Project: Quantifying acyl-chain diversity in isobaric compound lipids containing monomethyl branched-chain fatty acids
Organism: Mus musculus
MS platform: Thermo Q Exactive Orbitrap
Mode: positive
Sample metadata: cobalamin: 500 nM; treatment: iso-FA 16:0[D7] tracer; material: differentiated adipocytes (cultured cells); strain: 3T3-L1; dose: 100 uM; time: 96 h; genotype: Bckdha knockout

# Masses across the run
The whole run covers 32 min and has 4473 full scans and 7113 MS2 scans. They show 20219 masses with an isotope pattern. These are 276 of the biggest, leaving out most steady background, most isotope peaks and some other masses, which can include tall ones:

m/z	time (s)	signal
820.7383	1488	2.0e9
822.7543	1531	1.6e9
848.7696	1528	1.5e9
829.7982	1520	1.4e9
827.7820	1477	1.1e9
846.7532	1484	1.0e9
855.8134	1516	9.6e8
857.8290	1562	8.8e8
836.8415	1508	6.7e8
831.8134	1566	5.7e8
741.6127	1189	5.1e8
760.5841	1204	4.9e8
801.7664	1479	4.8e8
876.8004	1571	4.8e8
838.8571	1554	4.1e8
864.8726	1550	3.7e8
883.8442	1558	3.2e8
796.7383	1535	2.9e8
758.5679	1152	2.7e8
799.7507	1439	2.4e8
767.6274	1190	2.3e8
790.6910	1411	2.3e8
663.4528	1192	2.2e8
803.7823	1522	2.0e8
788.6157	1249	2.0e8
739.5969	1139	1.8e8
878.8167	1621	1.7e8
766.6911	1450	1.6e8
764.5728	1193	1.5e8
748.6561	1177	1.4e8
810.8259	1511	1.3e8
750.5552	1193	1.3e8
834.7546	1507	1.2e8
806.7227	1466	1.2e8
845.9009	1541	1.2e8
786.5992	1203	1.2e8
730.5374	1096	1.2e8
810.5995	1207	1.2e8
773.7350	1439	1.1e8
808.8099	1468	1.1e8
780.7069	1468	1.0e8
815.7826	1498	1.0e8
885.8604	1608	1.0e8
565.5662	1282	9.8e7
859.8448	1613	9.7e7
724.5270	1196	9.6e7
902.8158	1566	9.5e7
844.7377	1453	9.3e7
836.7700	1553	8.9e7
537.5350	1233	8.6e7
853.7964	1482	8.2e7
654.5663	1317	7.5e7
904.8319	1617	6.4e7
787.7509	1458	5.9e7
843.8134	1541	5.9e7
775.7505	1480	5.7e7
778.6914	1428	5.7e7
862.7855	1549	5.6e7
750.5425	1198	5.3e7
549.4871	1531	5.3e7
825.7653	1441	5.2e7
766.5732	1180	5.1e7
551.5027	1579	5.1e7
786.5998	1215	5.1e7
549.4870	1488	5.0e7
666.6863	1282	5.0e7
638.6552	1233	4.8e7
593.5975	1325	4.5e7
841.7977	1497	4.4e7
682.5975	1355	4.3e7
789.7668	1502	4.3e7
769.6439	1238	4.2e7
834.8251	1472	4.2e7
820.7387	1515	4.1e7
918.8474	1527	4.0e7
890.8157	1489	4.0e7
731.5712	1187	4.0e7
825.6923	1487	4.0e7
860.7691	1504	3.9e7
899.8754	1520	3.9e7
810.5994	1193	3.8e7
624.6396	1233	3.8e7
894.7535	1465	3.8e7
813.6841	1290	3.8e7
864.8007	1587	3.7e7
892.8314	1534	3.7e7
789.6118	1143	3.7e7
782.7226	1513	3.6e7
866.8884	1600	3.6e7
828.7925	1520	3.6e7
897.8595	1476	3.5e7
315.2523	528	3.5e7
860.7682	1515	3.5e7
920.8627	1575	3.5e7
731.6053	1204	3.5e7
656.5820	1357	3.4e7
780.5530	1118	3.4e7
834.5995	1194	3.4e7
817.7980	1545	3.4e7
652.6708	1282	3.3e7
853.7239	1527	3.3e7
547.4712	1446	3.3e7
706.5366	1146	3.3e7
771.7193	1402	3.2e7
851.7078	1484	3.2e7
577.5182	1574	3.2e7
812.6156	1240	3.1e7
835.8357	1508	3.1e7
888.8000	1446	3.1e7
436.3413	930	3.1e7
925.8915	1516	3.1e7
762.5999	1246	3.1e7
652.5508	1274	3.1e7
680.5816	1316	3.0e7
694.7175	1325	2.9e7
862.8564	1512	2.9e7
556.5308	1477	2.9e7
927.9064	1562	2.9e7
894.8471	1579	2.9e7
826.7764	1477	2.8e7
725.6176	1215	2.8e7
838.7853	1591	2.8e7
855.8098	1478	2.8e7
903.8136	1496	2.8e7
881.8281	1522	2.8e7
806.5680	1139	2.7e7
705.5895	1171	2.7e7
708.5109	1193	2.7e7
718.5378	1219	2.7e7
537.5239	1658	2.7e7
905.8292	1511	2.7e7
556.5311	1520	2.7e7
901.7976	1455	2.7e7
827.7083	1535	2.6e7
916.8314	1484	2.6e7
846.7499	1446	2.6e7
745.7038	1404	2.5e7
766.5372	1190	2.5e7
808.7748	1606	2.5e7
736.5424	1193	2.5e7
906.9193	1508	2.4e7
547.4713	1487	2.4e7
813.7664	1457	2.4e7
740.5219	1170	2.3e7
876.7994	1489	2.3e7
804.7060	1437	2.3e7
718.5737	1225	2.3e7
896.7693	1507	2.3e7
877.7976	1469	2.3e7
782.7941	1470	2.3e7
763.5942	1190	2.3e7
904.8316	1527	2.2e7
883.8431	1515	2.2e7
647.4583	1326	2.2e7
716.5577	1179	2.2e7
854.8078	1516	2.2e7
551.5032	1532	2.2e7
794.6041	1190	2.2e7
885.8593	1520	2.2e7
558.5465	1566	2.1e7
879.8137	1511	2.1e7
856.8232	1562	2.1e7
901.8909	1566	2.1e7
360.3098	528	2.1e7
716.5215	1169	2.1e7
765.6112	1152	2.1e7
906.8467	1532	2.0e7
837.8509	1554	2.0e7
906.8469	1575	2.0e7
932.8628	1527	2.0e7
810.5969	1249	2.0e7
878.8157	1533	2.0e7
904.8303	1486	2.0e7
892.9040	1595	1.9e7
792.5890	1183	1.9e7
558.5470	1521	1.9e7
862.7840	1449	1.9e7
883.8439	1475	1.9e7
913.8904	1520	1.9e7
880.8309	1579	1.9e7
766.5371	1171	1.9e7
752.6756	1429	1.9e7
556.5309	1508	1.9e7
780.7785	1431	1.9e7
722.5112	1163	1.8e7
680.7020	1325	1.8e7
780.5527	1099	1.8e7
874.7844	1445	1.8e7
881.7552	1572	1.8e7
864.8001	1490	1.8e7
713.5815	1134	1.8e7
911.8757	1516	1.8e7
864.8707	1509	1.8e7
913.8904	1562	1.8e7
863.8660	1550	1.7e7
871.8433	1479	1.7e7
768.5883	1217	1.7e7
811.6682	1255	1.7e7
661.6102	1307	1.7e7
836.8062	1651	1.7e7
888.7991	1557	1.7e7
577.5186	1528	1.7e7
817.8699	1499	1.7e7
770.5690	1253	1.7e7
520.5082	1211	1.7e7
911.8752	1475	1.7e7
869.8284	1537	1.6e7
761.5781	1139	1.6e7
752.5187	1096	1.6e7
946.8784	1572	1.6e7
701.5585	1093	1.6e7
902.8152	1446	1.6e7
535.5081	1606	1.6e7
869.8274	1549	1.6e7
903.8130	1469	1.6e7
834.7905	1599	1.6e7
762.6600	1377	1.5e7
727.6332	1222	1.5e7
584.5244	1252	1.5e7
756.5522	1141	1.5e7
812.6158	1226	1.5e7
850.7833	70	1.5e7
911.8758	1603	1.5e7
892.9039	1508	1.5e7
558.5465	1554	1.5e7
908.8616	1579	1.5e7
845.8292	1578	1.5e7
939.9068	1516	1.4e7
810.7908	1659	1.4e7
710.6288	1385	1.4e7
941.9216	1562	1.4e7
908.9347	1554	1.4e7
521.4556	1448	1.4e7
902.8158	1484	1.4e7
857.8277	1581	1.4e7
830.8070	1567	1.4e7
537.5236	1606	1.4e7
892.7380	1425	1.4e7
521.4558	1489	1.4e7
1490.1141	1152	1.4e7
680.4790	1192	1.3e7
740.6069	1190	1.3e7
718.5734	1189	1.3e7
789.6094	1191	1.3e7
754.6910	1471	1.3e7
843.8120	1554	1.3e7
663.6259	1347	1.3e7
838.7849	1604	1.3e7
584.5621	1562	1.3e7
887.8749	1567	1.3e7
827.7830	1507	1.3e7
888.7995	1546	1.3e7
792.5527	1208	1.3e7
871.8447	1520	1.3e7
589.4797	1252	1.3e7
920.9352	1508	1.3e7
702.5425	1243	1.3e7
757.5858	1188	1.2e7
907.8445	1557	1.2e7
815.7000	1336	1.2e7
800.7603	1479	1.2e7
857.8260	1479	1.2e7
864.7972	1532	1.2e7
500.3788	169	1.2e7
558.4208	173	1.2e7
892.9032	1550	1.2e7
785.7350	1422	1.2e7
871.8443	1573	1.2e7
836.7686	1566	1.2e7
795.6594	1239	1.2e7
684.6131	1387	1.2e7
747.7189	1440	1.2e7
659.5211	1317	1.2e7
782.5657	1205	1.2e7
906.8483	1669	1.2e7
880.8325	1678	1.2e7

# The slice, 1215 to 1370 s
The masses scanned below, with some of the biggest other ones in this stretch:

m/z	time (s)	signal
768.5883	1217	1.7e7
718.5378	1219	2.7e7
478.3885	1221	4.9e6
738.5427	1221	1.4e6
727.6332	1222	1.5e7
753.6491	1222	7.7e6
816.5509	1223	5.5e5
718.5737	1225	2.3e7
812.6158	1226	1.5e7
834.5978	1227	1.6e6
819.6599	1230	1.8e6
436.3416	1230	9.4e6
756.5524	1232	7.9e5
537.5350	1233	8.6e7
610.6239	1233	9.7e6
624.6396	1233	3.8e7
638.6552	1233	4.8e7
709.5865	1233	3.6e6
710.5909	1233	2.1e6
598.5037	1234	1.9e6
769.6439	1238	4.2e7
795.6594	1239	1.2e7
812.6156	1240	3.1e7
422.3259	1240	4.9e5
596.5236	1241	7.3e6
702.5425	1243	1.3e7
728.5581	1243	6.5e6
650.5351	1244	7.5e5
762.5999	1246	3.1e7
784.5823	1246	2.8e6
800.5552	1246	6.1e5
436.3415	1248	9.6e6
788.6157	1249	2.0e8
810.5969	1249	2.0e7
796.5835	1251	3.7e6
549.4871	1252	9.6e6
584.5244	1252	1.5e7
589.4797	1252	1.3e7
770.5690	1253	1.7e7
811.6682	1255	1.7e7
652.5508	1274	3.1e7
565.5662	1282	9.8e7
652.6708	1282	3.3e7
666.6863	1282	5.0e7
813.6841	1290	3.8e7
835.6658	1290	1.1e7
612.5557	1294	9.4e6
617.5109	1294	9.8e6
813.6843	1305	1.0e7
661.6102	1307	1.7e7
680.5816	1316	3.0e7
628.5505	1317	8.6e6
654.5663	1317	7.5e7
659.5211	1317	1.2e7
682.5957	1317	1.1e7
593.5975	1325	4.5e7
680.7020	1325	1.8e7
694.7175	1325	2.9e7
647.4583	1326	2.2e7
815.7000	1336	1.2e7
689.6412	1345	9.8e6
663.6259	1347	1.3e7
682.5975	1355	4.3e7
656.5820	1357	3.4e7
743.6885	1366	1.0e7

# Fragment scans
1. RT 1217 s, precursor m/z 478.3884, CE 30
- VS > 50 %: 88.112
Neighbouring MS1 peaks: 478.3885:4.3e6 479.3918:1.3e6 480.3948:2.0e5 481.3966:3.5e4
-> Best ion formula, uncertain: C29H52NO4+. Estimated probability 0.74.
Assigned peaks: 88.112 C5H14N+

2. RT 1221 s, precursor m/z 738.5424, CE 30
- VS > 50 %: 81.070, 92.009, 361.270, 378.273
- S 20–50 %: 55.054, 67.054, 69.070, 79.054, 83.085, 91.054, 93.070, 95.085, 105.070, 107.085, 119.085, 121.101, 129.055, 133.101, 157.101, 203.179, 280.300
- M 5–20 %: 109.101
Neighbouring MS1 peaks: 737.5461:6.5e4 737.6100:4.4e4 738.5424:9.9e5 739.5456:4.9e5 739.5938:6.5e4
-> Composition C42H77NO7P+; not identified further. Estimated probability 1.00.
Assigned peaks: 280.300 C19H38N+ | 203.179 C15H23+ | 157.101 C12H13+ | 133.101 C10H13+ | 129.055 C6H9O3+ | 121.101 C9H13+ | 119.085 C9H11+ | 109.101 C8H13+ | 107.085 C8H11+ | 105.070 C8H9+ | 95.085 C7H11+ | 93.070 C7H9+ | 91.054 C7H7+ | 83.085 C6H11+ | 81.070 C6H9+ | 79.054 C6H7+ | 69.070 C5H9+ | 67.054 C5H7+ | 55.054 C4H7+

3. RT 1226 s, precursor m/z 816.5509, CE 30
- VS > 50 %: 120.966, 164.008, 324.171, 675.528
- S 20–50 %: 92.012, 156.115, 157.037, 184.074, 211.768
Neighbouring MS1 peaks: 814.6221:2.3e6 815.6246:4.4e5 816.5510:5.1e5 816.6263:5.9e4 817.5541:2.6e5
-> Best ion formula, uncertain: C45H80NNaO8P+. Another ion of the same compound would help confirm this.

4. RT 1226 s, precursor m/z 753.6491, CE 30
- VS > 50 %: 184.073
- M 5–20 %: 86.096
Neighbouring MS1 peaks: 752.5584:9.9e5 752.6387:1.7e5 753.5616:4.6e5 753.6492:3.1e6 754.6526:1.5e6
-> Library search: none. Formula candidates: C41H90N2O7P+ 0.11. Low-mass fragments fit 86.096 C5H12N+.

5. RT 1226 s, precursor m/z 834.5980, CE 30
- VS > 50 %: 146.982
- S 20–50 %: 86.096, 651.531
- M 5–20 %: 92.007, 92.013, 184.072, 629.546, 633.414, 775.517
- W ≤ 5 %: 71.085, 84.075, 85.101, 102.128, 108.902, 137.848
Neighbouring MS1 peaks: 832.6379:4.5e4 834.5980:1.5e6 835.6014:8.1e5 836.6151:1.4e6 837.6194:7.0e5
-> Likely formula C46H86NO8P ([M+Na]+, ion C46H86NNaO8P+). A better scan would help confirm this. Estimated probability 0.78.
Assigned peaks: 629.546 C39H74NaO4+ | 146.982 C2H5NaO4P+ | 102.128 C6H16N+ | 86.096 C5H12N+ | 85.101 C6H13+ | 71.085 C5H11+

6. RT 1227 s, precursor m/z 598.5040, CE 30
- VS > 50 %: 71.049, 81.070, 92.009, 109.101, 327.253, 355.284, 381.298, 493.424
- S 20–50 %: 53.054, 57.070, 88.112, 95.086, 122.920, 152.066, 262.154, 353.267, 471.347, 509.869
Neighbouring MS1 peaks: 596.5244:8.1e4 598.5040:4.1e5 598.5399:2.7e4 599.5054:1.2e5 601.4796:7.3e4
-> Best ion formula, uncertain: C35H68NO6+. A better scan would help confirm this. Estimated probability 0.88.
Assigned peaks: 493.424 C31H57O4+ | 381.298 C23H41O4+ | 355.284 C21H39O4+ | 353.267 C21H37O4+ | 327.253 C19H35O4+ | 109.101 C8H13+ | 95.086 C7H11+ | 81.070 C6H9+ | 71.049 C4H7O+ | 57.070 C4H9+

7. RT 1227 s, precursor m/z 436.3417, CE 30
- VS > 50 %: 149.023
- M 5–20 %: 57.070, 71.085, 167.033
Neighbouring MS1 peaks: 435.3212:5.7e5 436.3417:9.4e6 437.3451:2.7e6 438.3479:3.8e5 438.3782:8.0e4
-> Likely formula C26H42O4 ([M+NH4]+, ion C26H46NO4+). Estimated probability 0.93.
Candidates for C26H42O4 [M+NH4]+, with the chance of each: Dinonyl phthalate, CCCCCCCCCOC(=O)c1ccccc1C(=O)OCCCCCCCCC 0.11 | Octyl decyl phthalate, CCCCCCCCCCOC(=O)c1ccccc1C(=O)OCCCCCCCC 0.05 | 1-O-heptyl 2-O-undecyl benzene-1,2-dicarboxylate, CCCCCCCCCCCOC(=O)c1ccccc1C(=O)OCCCCCCC 0.04 | bis(2-ethylheptyl) benzene-1,2-dicarboxylate, CCCCCC(CC)COC(=O)c1ccccc1C(=O)OCC(CC)CCCCC 0.03 | not listed 0.77
Assigned peaks: 167.033 C8H7O4+ | 149.023 C8H5O3+ | 71.085 C5H11+ | 57.070 C4H9+

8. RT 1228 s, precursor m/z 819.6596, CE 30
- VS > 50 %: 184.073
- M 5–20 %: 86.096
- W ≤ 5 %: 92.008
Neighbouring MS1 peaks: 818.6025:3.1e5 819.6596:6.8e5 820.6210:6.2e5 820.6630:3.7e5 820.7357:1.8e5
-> Best ion formula, uncertain: C45H92N2O8P+. A better scan would help confirm this. Estimated probability 0.72.
Assigned peaks: 184.073 C5H15NO4P+ | 86.096 C5H12N+

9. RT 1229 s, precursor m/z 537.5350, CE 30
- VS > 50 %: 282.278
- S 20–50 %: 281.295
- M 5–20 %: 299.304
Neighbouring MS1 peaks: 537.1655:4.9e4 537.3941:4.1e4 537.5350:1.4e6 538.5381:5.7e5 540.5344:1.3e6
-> Tentatively N-[2-(hexadecanoylamino)ethyl]hexadecanamide, CCCCCCCCCCCCCCCC(=O)NCCNC(=O)CCCCCCCCCCCCCCC or a related isomer (C34H68N2O2, [M+H]+). Estimated probability 0.58.
Assigned peaks: 299.304 C18H39N2O+ | 282.278 C18H36NO+ | 281.295 C18H37N2+

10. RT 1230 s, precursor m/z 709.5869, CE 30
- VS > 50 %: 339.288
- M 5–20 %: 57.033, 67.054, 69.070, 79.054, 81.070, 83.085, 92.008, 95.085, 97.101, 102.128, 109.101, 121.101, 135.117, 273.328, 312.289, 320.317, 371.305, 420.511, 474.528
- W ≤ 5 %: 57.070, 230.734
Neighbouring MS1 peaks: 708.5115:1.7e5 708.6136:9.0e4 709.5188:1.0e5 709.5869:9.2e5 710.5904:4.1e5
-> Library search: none. Formula candidates: C45H77N2O4+ 0.69. If C45H77N2O4+: fragments: 371.305 C24H39N2O+, 339.288 C21H39O3+, 312.289 C19H38NO2+, 135.117 C10H15+, 121.101 C9H13+, 109.101 C8H13+, 102.128 C6H16N+, 97.101 C7H13+, 95.085 C7H11+, 83.085 C6H11+, 81.070 C6H9+, 79.054 C6H7+, 69.070 C5H9+, 67.054 C5H7+, 57.070 C4H9+, 57.033 C3H5O+.

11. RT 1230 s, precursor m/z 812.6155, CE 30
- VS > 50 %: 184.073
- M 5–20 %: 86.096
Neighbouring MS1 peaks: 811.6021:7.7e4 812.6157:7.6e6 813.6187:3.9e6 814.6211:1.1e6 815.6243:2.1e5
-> Appears at about the same time as scan 5, and the two masses fit one molecule, C46H86NO8P, as [M+Na]+ there and [M+H]+ here. [M+H]+ of PC 38:3, C46H86NO8P. Estimated probability 0.98.
Assigned peaks: 184.073 C5H15NO4P+ | 86.096 C5H12N+

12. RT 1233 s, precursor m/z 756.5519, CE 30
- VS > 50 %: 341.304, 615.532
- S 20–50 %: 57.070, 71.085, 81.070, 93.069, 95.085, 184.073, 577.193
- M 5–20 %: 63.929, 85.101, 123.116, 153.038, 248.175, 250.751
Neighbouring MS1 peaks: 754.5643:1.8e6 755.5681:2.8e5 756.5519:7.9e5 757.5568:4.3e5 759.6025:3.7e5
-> Composition C42H79NO8P+; not identified further. A better scan would help confirm this. Estimated probability 0.98.
Assigned peaks: 615.532 C40H71O4+ | 341.304 C21H41O3+ | 184.073 C5H15NO4P+ | 123.116 C9H15+ | 95.085 C7H11+ | 93.069 C7H9+ | 85.101 C6H13+ | 81.070 C6H9+ | 71.085 C5H11+ | 57.070 C4H9+

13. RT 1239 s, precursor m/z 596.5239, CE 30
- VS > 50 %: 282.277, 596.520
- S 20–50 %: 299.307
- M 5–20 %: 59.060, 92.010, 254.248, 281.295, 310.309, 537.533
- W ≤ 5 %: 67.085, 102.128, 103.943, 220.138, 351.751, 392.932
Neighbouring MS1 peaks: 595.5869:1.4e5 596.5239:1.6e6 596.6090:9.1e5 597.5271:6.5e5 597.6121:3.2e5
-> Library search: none. No formula scored well. Low-mass fragments fit 102.128 C6H16N+, 59.060 C2H7N2+.

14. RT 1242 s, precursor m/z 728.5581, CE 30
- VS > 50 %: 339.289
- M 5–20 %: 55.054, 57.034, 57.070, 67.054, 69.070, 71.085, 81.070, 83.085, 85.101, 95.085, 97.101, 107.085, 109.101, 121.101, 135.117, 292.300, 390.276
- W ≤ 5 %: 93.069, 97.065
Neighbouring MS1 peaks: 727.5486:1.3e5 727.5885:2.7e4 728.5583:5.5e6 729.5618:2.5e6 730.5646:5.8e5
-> Composition C41H79NO7P+; not identified further. Estimated probability 1.00. Class: Glycerophospholipids.
Assigned peaks: 390.276 C20H41NO4P+ | 339.289 C21H39O3+ | 292.300 C20H38N+ | 135.117 C10H15+ | 121.101 C9H13+ | 109.101 C8H13+ | 107.085 C8H11+ | 97.101 C7H13+ | 97.065 C6H9O+ | 95.085 C7H11+ | 93.069 C7H9+ | 85.101 C6H13+ | 83.085 C6H11+ | 81.070 C6H9+ | 71.085 C5H11+ | 69.070 C5H9+ | 67.054 C5H7+ | 57.070 C4H9+ | 57.034 C3H5O+ | 55.054 C4H7+

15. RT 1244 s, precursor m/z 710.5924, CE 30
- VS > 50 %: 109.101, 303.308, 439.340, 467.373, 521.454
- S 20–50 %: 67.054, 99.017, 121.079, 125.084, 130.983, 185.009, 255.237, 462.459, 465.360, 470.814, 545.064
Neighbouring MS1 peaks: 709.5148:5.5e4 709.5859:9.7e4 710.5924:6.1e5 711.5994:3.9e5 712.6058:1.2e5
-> Best ion formula, uncertain: C42H80NO7+.

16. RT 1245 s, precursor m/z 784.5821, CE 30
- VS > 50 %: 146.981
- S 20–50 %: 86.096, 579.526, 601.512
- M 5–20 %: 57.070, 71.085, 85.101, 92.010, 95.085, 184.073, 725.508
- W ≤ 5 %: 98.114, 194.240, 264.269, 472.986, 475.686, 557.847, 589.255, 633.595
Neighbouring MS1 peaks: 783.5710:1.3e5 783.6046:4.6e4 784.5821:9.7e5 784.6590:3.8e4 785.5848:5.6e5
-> C42H84NO8P, [M+Na]+: PC 34:0 or an isomer (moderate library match). Sum composition; the individual chains are not resolved.
Assigned peaks: 146.981 C2H5NaO4P+ | 95.085 C7H11+ | 86.096 C5H12N+ | 85.101 C6H13+ | 71.085 C5H11+

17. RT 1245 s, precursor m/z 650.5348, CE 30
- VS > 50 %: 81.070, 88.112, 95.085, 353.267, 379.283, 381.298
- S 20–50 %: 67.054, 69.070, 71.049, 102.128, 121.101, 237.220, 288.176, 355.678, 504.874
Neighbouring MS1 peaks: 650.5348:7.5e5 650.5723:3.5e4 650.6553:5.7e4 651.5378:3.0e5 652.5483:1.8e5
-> Composition C39H72NO6+; not identified further. Estimated probability 0.96.
Assigned peaks: 381.298 C23H41O4+ | 379.283 C23H39O4+ | 353.267 C21H37O4+ | 237.220 C16H29O+ | 121.101 C9H13+ | 95.085 C7H11+ | 81.070 C6H9+ | 71.049 C4H7O+ | 69.070 C5H9+ | 67.054 C5H7+

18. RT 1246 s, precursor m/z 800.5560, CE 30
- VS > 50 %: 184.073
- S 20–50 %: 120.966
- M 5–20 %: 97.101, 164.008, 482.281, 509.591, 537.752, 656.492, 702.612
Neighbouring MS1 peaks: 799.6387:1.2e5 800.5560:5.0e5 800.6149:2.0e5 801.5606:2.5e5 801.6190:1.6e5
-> Comes out with scan 16, and together they fit one molecule, C42H84NO8P, as [M+Na]+ there and [M+K]+ here. Going by this scan only: Composition C45H80NNaO7P+; not identified further. Estimated probability 0.97. Class: Glycerophospholipids. Another ion of the same compound would help confirm this.
Assigned peaks: 164.008 C2H8NNaO4P+ | 97.101 C7H13+

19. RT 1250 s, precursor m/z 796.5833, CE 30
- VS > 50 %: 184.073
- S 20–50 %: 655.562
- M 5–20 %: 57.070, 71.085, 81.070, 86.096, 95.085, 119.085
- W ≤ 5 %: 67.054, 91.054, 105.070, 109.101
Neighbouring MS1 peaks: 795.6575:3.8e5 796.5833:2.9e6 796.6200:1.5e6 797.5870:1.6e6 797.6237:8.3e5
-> Composition C45H83NO8P+; not identified further. Estimated probability 0.94.
Assigned peaks: 655.562 C43H75O4+ | 184.073 C5H15NO4P+ | 119.085 C9H11+ | 109.101 C8H13+ | 105.070 C8H9+ | 95.085 C7H11+ | 91.054 C7H7+ | 86.096 C5H12N+ | 81.070 C6H9+ | 71.085 C5H11+ | 67.054 C5H7+ | 57.070 C4H9+

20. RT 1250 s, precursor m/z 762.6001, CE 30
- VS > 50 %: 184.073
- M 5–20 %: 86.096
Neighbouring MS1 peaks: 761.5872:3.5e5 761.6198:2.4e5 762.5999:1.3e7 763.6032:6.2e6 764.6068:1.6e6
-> Appears at about the same time as scan 16, and together they fit one molecule, C42H84NO8P, as [M+Na]+ there and [M+H]+ here. [M+H]+ of PC 34:0, C42H84NO8P. Estimated probability 0.94.
Assigned peaks: 184.073 C5H15NO4P+ | 86.096 C5H12N+

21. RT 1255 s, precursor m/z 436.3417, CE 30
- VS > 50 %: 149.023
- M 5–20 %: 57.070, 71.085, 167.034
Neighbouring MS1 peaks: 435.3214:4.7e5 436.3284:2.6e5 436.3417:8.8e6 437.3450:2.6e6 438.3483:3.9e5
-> Likely formula C26H42O4 ([M+NH4]+, ion C26H46NO4+). Estimated probability 0.93.
Candidates for C26H42O4 [M+NH4]+, with the chance of each: Dinonyl phthalate, CCCCCCCCCOC(=O)c1ccccc1C(=O)OCCCCCCCCC 0.11 | Octyl decyl phthalate, CCCCCCCCCCOC(=O)c1ccccc1C(=O)OCCCCCCCC 0.05 | 1-O-heptyl 2-O-undecyl benzene-1,2-dicarboxylate, CCCCCCCCCCCOC(=O)c1ccccc1C(=O)OCCCCCCC 0.04 | bis(2-ethylheptyl) benzene-1,2-dicarboxylate, CCCCCC(CC)COC(=O)c1ccccc1C(=O)OCC(CC)CCCCC 0.03 | not listed 0.77
Assigned peaks: 167.034 C8H7O4+ | 149.023 C8H5O3+ | 71.085 C5H11+ | 57.070 C4H9+

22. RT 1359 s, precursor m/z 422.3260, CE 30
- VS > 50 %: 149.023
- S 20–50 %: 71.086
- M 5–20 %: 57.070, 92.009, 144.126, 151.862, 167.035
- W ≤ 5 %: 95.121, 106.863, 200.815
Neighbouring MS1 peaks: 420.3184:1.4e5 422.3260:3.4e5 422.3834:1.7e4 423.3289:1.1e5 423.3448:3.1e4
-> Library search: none. No formula scored well. Low-mass fragments fit 71.086 C5H11+, 57.070 C4H9+.

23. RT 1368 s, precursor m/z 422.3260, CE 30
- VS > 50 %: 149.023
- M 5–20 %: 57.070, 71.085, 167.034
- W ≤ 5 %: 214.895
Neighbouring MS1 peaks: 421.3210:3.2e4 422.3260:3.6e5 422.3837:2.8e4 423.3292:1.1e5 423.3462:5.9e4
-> Likely formula C25H40O4 ([M+NH4]+, ion C25H44NO4+). Estimated probability 0.94. Class: Benzene and substituted derivatives.
Assigned peaks: 167.034 C8H7O4+ | 149.023 C8H5O3+ | 71.085 C5H11+ | 57.070 C4H9+

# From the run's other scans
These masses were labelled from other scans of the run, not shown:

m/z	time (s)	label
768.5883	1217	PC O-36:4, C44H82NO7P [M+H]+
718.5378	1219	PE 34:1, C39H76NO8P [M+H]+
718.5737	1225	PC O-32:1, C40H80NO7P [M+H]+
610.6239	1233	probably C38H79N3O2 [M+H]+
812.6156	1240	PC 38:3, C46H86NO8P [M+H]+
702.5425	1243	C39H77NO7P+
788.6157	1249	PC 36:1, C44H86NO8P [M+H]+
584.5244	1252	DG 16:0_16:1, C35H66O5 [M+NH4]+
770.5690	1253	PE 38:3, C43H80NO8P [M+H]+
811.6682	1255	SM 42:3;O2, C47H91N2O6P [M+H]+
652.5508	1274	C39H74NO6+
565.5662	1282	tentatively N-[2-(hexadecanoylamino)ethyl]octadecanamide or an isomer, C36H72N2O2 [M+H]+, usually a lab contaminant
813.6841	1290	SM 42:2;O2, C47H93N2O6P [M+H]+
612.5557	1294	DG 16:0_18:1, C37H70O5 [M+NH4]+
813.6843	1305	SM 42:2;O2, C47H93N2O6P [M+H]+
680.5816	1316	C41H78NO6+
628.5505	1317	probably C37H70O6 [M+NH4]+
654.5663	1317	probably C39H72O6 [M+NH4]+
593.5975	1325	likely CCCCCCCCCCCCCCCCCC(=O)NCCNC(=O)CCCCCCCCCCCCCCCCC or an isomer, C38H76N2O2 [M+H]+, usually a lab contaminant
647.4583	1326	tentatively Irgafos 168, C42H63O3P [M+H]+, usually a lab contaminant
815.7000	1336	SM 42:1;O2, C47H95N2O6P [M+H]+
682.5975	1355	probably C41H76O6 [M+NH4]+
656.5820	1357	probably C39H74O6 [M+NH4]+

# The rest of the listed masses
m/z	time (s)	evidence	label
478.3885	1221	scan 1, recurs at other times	tentatively C29H52NO4+ (perhaps background, or a peak's tail)
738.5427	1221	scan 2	C42H77NO7P+
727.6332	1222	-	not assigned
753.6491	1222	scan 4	not assigned
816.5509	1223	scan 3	tentatively C45H80NNaO8P+
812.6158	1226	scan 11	PC 38:3, C46H86NO8P [M+H]+
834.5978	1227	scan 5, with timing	probably [M+Na]+ of the molecule that gives 812.6158 (PC 38:3)
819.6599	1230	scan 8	tentatively C45H92N2O8P+
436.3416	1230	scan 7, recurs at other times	probably C26H42O4 [M+NH4]+ (perhaps background, or a peak's tail)
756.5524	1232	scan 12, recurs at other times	probably C42H79NO8P+ (perhaps background, or a peak's tail)
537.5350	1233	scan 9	tentatively N-[2-(hexadecanoylamino)ethyl]hexadecanamide or an isomer, C34H68N2O2 [M+H]+, usually a lab contaminant
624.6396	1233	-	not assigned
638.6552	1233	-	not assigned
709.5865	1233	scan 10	not assigned
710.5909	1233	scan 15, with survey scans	probably an isotope peak of 709.5865, and not the ion that its scan alone suggests
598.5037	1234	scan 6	tentatively C35H68NO6+
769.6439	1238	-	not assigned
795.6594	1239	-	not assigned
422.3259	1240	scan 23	probably C25H40O4 [M+NH4]+
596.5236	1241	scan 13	not assigned
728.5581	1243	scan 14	C41H79NO7P+
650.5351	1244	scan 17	C39H72NO6+
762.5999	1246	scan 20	PC 34:0, C42H84NO8P [M+H]+
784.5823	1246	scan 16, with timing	probably [M+Na]+ of the molecule that gives 762.5999 (PC 34:0)
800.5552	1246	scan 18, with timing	probably C45H80NNaO7P+, though it may just be [M+K]+ of the molecule that gives 762.5999 (PC 34:0)
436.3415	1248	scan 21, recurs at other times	probably C26H42O4 [M+NH4]+ (perhaps background, or a peak's tail)
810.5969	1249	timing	probably [M+Na]+ of the molecule that gives 788.6157 (PC 36:1)
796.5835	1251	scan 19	C45H83NO8P+
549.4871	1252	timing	probably [M+H-H2O]+ of the molecule that gives 584.5244 (DG 16:0_16:1)
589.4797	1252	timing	probably [M+Na]+ of the molecule that gives 584.5244 (DG 16:0_16:1)
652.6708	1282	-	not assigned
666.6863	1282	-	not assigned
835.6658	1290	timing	probably [M+Na]+ of the molecule that gives 813.6841 (SM 42:2;O2)
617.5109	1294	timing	probably [M+Na]+ of the molecule that gives 612.5557 (DG 16:0_18:1)
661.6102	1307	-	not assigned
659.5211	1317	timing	probably [M+Na]+ of the molecule that gives 654.5663 (C39H72O6)
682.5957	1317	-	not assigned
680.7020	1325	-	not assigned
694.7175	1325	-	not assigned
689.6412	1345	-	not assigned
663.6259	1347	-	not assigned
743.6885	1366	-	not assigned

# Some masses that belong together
- At 1226 s, 2 masses probably come from one molecule, PC 38:3 (C46H86NO8P): 812.6158 [M+H]+ and 834.5978 [M+Na]+.
- At 1246 s, 2 masses probably come from one molecule, PC 34:0 (C42H84NO8P): 762.5999 [M+H]+ and 784.5823 [M+Na]+.
- At 1249 s, 2 masses probably come from one molecule, PC 36:1 (C44H86NO8P): 788.6157 [M+H]+ and 810.5969 [M+Na]+.
- At 1252 s, 3 masses probably come from one molecule, DG 16:0_16:1 (C35H66O5): 584.5244 [M+NH4]+, 589.4797 [M+Na]+ and 549.4871 [M+H-H2O]+.
- At 1290 s, 2 masses probably come from one molecule, SM 42:2;O2 (C47H93N2O6P): 813.6841 [M+H]+ and 835.6658 [M+Na]+.
- At 1294 s, 2 masses probably come from one molecule, DG 16:0_18:1 (C37H70O5): 612.5557 [M+NH4]+ and 617.5109 [M+Na]+.
- At 1317 s, 2 masses probably come from one molecule, C39H72O6: 654.5663 [M+NH4]+ and 659.5211 [M+Na]+.